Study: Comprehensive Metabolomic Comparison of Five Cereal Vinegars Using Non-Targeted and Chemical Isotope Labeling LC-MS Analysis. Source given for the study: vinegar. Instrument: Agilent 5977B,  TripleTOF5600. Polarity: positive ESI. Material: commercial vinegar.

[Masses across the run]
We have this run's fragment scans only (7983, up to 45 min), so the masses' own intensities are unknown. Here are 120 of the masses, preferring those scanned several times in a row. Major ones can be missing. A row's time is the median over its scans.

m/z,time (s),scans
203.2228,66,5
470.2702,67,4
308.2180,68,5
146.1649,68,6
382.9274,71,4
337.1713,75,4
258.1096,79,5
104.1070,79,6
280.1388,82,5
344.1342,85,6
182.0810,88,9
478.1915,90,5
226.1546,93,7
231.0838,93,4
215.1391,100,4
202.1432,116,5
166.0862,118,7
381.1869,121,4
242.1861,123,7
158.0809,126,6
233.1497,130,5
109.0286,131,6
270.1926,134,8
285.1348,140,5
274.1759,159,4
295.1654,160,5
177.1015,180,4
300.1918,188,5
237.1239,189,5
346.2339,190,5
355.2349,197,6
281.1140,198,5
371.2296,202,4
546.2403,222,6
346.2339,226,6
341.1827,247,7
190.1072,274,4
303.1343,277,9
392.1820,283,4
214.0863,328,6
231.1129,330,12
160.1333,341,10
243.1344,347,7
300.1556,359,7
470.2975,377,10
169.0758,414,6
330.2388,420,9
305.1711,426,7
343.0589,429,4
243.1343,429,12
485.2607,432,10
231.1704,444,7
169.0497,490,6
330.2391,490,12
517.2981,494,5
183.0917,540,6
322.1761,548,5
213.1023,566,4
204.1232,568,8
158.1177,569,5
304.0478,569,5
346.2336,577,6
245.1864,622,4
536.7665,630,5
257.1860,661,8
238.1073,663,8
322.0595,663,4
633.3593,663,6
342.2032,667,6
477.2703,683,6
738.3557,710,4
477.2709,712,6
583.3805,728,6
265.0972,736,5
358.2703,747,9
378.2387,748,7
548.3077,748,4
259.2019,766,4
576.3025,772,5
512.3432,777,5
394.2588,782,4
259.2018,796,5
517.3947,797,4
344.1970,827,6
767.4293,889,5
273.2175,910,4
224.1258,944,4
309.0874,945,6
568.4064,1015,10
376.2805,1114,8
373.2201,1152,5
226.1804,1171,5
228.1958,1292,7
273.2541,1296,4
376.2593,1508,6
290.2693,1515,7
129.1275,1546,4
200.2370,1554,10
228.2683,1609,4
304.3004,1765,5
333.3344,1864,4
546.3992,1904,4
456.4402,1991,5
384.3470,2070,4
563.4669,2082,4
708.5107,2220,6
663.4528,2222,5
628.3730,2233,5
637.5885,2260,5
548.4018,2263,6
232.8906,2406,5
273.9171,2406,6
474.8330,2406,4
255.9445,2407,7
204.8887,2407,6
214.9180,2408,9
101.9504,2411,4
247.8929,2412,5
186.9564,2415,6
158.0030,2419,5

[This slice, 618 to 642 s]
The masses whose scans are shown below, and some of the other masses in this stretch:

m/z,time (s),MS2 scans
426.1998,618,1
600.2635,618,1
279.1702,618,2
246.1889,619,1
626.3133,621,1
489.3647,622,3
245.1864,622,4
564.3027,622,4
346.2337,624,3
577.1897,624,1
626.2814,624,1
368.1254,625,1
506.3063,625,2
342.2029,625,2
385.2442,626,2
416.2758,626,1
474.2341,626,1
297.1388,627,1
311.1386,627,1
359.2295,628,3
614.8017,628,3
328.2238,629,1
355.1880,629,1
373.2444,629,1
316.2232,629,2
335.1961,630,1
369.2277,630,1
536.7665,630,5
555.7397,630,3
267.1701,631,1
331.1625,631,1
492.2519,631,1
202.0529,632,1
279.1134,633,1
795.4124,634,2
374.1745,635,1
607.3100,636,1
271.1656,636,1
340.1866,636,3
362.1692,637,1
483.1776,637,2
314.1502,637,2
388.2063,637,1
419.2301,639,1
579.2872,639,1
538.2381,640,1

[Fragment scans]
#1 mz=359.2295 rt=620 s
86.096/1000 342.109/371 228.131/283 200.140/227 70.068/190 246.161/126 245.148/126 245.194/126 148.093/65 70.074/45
Best ion formula, uncertain: C16H31N4O5+. This scan alone may not settle the call. (p = 0.79).
Possible structures for C16H30N4O5 [M+H]+ (probability): Gln-Ile-Val, CCC(C)C(NC(=O)C(N)CCC(N)=O)C(=O)NC(C(=O)O)C(C)C 13% | Gln-Leu-Val, CC(C)CC(NC(=O)C(N)CCC(N)=O)C(=O)NC(C(=O)O)C(C)C 9% | Leu-Gln-Val, CC(C)CC(N)C(=O)NC(CCC(N)=O)C(=O)NC(C(=O)O)C(C)C 6% | Ile-Gln-Val, CCC(C)C(N)C(=O)NC(CCC(N)=O)C(=O)NC(C(=O)O)C(C)C 6% | Val-Leu-Gln, CC(C)CC(NC(=O)C(N)C(C)C)C(=O)NC(CCC(N)=O)C(=O)O 3% | none of these 63%
Fragment ions: m/z 246.161 C14H20N3O+ | m/z 200.140 C9H18N3O2+ | m/z 86.096 C5H12N+

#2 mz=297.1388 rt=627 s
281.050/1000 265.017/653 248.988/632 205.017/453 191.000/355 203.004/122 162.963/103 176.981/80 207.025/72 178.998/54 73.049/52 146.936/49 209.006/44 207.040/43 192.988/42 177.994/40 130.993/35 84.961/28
Likely siloxane background ion. (p = 0.95)

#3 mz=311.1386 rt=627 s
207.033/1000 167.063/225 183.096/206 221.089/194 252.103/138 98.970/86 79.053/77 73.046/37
Best ion formula, uncertain: C18H19N2O3+. (p = 0.52).
Fragment ions: m/z 252.103 C16H14NO2+ loss of C2H5NO | m/z 79.053 C6H7+

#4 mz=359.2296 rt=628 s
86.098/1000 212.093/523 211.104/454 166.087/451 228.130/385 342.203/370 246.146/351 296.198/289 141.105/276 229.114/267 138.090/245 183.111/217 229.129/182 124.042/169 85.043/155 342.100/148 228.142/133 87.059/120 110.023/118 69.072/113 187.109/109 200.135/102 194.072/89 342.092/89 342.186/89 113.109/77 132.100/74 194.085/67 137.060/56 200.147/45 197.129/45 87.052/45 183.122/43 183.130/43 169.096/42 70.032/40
Likely formula C16H30N4O5 ([M+H]+, ion C16H31N4O5+). (p = 0.79).
Possible structures for C16H30N4O5 [M+H]+ (probability): Leu-Asn-Ile, CCC(C)C(NC(=O)C(CC(N)=O)NC(=O)C(N)CC(C)C)C(=O)O 18% | Asn-Ile-Ile, CCC(C)C(NC(=O)C(NC(=O)C(N)CC(N)=O)C(C)CC)C(=O)O 13% | Ile-Asn-Leu, CCC(C)C(N)C(=O)NC(CC(N)=O)C(=O)NC(CC(C)C)C(=O)O 12% | Ile-Asn-Ile, CCC(C)C(N)C(=O)NC(CC(N)=O)C(=O)NC(C(=O)O)C(C)CC 11% | Leu-Asn-Leu, CC(C)CC(N)C(=O)NC(CC(N)=O)C(=O)NC(CC(C)C)C(=O)O 6% | none of these 40%
Fragment ions: m/z 342.203 C16H28N3O5+ loss of NH3 | m/z 296.198 C15H26N3O3+ loss of CH5NO2 | m/z 246.146 C10H20N3O4+ | m/z 229.129 C9H17N4O3+ | m/z 212.093 C10H14NO4+ | m/z 211.104 C5H15N4O5+ | m/z 197.129 C10H17N2O2+ | m/z 194.072 C12H8N3+ | m/z 187.109 C8H15N2O3+ | m/z 166.087 C9H12NO2+ | m/z 137.060 C8H9O2+ | m/z 113.109 C6H13N2+ | m/z 110.023 C5H4NO2+

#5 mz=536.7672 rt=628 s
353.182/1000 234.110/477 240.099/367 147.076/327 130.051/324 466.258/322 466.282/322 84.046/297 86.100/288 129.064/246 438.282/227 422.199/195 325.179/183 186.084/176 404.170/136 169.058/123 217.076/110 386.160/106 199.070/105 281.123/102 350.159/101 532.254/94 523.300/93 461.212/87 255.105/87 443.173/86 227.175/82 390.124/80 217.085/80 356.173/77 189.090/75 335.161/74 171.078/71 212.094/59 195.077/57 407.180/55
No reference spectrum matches. No confident formula. Fragments with one fitting formula: 147.076 C5H11N2O3+, 130.051 C5H8NO3+.

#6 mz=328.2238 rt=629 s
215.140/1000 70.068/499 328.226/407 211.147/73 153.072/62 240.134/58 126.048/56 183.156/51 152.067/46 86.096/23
Best ion formula, uncertain: C16H30N3O4+. This spectrum alone may not be enough to confirm it. (p = 0.77).
Possible structures for C16H29N3O4 [M+H]+ (probability): Diprotin B, CC(C)CC(NC(=O)C1CCCN1C(=O)C(N)C(C)C)C(=O)O 13% | CCC(C)C(NC(=O)C1CCCN1C(=O)C(N)C(C)C)C(=O)O 9% | none of these 78%
Fragment ions: m/z 328.226 C16H30N3O4+ precursor | m/z 240.134 C11H18N3O3+ loss of C5H12O | m/z 215.140 C10H19N2O3+ | m/z 152.067 C3H10N3O4+

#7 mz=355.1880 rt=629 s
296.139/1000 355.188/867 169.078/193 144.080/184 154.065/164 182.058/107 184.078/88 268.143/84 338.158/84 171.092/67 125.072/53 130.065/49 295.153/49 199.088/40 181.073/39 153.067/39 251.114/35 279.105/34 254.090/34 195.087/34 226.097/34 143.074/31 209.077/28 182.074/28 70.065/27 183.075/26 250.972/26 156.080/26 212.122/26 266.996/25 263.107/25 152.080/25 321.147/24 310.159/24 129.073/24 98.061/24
Likely formula C18H22N6O2 ([M+H]+, ion C18H23N6O2+). (p = 0.93).
Possible structures for C18H22N6O2 [M+H]+ (probability): NC(N)=NCCCC1NC(=O)C2Cc3c([nH]c4ccccc34)CN2C1=O 52% | none of these 48%
Fragment ions: m/z 355.188 C18H23N6O2+ precursor | m/z 296.139 C17H18N3O2+ loss of CH5N3 | m/z 182.058 C10H6N4+• | m/z 171.092 C11H11N2+ | m/z 154.065 C11H8N+ | m/z 144.080 C10H10N+ | m/z 130.065 C9H8N+ | m/z 125.072 C6H9N2O+

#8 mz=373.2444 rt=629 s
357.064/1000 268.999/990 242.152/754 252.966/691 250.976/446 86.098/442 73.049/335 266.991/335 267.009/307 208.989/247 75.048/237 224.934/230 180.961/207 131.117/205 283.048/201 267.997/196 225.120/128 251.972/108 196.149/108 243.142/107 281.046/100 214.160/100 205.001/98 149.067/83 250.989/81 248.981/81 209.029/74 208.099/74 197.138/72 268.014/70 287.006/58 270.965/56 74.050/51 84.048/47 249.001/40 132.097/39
Best ion formula, uncertain: C17H33N4O5+. This scan alone may not settle the call. Some main peaks are unassigned, so the spectrum may be mixed.

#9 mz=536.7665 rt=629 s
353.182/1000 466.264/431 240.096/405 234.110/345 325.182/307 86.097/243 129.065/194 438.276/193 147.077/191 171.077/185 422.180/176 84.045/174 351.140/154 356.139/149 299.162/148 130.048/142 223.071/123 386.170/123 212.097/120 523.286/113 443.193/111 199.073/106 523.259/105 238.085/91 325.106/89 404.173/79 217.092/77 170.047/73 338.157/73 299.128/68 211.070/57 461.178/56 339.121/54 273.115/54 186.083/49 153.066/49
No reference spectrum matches. No confident formula. Fragments with one fitting formula: 86.097 C5H12N+, 84.045 C4H6NO+. Often a marker: 86.097 (leucine or isoleucine immonium), 84.045 (glutamate or glutamine fragment); isomers are possible.

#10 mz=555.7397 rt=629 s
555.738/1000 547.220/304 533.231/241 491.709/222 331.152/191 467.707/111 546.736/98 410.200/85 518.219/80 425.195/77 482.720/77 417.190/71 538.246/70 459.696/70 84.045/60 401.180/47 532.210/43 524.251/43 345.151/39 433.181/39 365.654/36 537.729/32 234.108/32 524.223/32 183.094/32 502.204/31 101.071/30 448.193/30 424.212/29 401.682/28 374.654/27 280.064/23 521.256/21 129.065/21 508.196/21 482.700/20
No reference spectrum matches. No confident formula. Neutral losses: H2O to 537.729. Fragments with one fitting formula: 101.071 C4H9N2O+, 84.045 C4H6NO+. Often a marker: 84.045 (glutamate or glutamine fragment); isomers are possible.

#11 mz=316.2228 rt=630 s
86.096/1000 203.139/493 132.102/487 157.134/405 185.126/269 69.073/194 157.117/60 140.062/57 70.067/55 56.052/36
Likely formula C15H29N3O4 ([M+H]+, ion C15H30N3O4+). (p = 0.75).
Fragment ions: m/z 203.139 C9H19N2O3+ | m/z 157.134 C8H17N2O+ | m/z 132.102 C6H14NO2+ | m/z 86.096 C5H12N+

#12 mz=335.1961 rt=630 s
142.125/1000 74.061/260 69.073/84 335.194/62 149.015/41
Best ion formula, uncertain: C18H27N2O4+. Some main peaks are unassigned, so the spectrum may be mixed.

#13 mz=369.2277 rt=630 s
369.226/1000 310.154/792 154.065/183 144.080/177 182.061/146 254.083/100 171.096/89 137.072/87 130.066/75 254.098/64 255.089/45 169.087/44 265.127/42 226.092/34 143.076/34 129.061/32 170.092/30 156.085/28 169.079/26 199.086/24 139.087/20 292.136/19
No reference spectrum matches. No confident formula. Neutral losses: C3H9N to 310.154. Fragments with one fitting formula: 130.066 C9H8N+.

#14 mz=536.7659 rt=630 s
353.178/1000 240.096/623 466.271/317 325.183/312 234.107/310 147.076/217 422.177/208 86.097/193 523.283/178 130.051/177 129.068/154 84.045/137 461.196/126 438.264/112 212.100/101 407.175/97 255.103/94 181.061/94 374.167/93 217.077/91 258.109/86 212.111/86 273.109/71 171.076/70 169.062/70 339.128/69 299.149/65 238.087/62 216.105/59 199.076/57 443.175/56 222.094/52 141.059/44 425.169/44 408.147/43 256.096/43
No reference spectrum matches. No confident formula. Fragments with one fitting formula: 147.076 C5H11N2O3+, 130.051 C5H8NO3+, 86.097 C5H12N+, 84.045 C4H6NO+. Often a marker: 86.097 (leucine or isoleucine immonium); isomers are possible.

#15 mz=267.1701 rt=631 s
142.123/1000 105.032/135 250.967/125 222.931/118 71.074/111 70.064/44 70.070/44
Likely formula C14H22N2O3 ([M+H]+, ion C14H23N2O3+). (p = 0.78).
Possible structures for C14H22N2O3 [M+H]+ (probability): CC(C)C1C(=O)N2CCCC2C(=O)N1C1CCOC1 30% | CC(C)C(=O)C1CCCN1C(=O)C1CCCC(=O)N1 (in silico) 3% | none of these 67%
Fragment ions: m/z 142.123 C8H16NO+ | m/z 70.064 C4H8N+

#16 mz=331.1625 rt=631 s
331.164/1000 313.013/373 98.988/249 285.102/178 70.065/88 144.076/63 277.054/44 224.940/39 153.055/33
The ion is C16H24N2NaO4+. Another ion of the same compound would help confirm this.

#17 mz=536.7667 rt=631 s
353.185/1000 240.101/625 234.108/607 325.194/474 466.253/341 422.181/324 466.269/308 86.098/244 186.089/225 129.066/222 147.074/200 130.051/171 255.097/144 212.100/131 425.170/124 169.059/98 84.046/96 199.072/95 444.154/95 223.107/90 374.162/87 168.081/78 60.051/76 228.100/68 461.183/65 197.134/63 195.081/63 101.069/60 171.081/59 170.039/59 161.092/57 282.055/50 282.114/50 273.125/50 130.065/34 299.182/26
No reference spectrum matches. No confident formula. Fragments with one fitting formula: 161.092 C6H13N2O3+, 130.051 C5H8NO3+, 86.098 C5H12N+. Often a marker: 86.098 (leucine or isoleucine immonium); isomers are possible.

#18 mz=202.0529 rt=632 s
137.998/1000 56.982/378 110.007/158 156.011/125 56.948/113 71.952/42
Best ion formula, uncertain: C8H12NO3S+. Some main peaks are unassigned, so the spectrum may be mixed.

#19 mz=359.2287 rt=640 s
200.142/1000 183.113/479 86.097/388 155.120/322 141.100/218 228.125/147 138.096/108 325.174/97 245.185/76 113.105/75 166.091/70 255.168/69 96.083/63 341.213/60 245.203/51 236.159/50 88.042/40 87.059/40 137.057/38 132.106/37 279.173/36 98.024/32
Tentatively Asn-Leu-Ile, CCC(C)C(NC(=O)C(CC(C)C)NC(=O)C(N)CC(N)=O)C(=O)O or a related isomer (C16H30N4O5, [M+H]+). This scan alone may not settle the call. (p = 0.52).
Fragment ions: m/z 255.168 C8H23N4O5+ | m/z 245.185 C12H25N2O3+ | m/z 228.125 C11H18NO4+ | m/z 183.113 C9H15N2O2+ | m/z 86.097 C5H12N+

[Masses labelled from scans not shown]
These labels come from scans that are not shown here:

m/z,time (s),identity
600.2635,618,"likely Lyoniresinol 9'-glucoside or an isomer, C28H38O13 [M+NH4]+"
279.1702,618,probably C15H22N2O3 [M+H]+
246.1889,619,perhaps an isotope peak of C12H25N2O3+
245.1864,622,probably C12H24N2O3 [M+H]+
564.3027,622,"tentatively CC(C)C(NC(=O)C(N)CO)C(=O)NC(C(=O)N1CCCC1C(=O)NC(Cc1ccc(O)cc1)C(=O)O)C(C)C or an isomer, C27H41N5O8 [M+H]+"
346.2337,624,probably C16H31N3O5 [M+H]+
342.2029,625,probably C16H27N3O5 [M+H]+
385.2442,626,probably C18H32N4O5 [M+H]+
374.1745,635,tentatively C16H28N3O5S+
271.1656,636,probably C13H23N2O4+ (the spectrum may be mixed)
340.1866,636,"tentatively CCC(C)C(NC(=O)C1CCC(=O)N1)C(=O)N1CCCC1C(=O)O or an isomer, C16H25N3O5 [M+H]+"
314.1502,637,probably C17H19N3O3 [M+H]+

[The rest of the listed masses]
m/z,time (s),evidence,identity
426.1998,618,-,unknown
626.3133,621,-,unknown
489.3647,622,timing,probably [2M+H]+ of the molecule that gives 245.1864 (C12H24N2O3)
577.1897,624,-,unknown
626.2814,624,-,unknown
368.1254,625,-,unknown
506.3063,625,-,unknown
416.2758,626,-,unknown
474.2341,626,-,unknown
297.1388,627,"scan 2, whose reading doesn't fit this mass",unknown
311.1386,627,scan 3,tentatively C18H19N2O3+
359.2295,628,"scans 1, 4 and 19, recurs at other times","tentatively Asn-Leu-Ile or an isomer, C16H30N4O5 [M+H]+ (perhaps background, or a peak's tail)"
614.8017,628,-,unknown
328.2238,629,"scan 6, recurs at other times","tentatively C16H30N3O4+ (perhaps background, or a peak's tail)"
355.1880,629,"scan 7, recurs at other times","probably C18H22N6O2 [M+H]+ (perhaps background, or a peak's tail)"
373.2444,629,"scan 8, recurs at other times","tentatively C17H33N4O5+ (the spectrum may be mixed) (perhaps background, or a peak's tail)"
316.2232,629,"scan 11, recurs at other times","probably C15H29N3O4 [M+H]+ (perhaps background, or a peak's tail)"
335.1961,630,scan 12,tentatively C18H27N2O4+ (the spectrum may be mixed)
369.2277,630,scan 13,unknown
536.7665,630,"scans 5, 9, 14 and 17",unknown
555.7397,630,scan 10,unknown
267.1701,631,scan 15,probably C14H22N2O3 [M+H]+
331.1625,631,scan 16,probably C16H24N2NaO4+
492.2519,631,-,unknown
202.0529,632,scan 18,tentatively C8H12NO3S+ (the spectrum may be mixed)
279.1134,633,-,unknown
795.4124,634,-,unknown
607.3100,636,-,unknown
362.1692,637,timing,probably [M+Na]+ of the molecule that gives 340.1866 (tentatively CCC(C)C(NC(=O)C1CCC(=O)N1)C(=O)N1CCCC1C(=O)O or an isomer)
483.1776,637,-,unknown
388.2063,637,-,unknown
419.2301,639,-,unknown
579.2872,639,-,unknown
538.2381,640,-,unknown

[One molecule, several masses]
- At 622 s, 2 masses probably come from one molecule, C12H24N2O3: 245.1864 [M+H]+ and 489.3647 [2M+H]+.
- At 636 s, 2 masses probably come from one molecule, tentatively CCC(C)C(NC(=O)C1CCC(=O)N1)C(=O)N1CCCC1C(=O)O or an isomer (C16H25N3O5): 340.1866 [M+H]+ and 362.1692 [M+Na]+.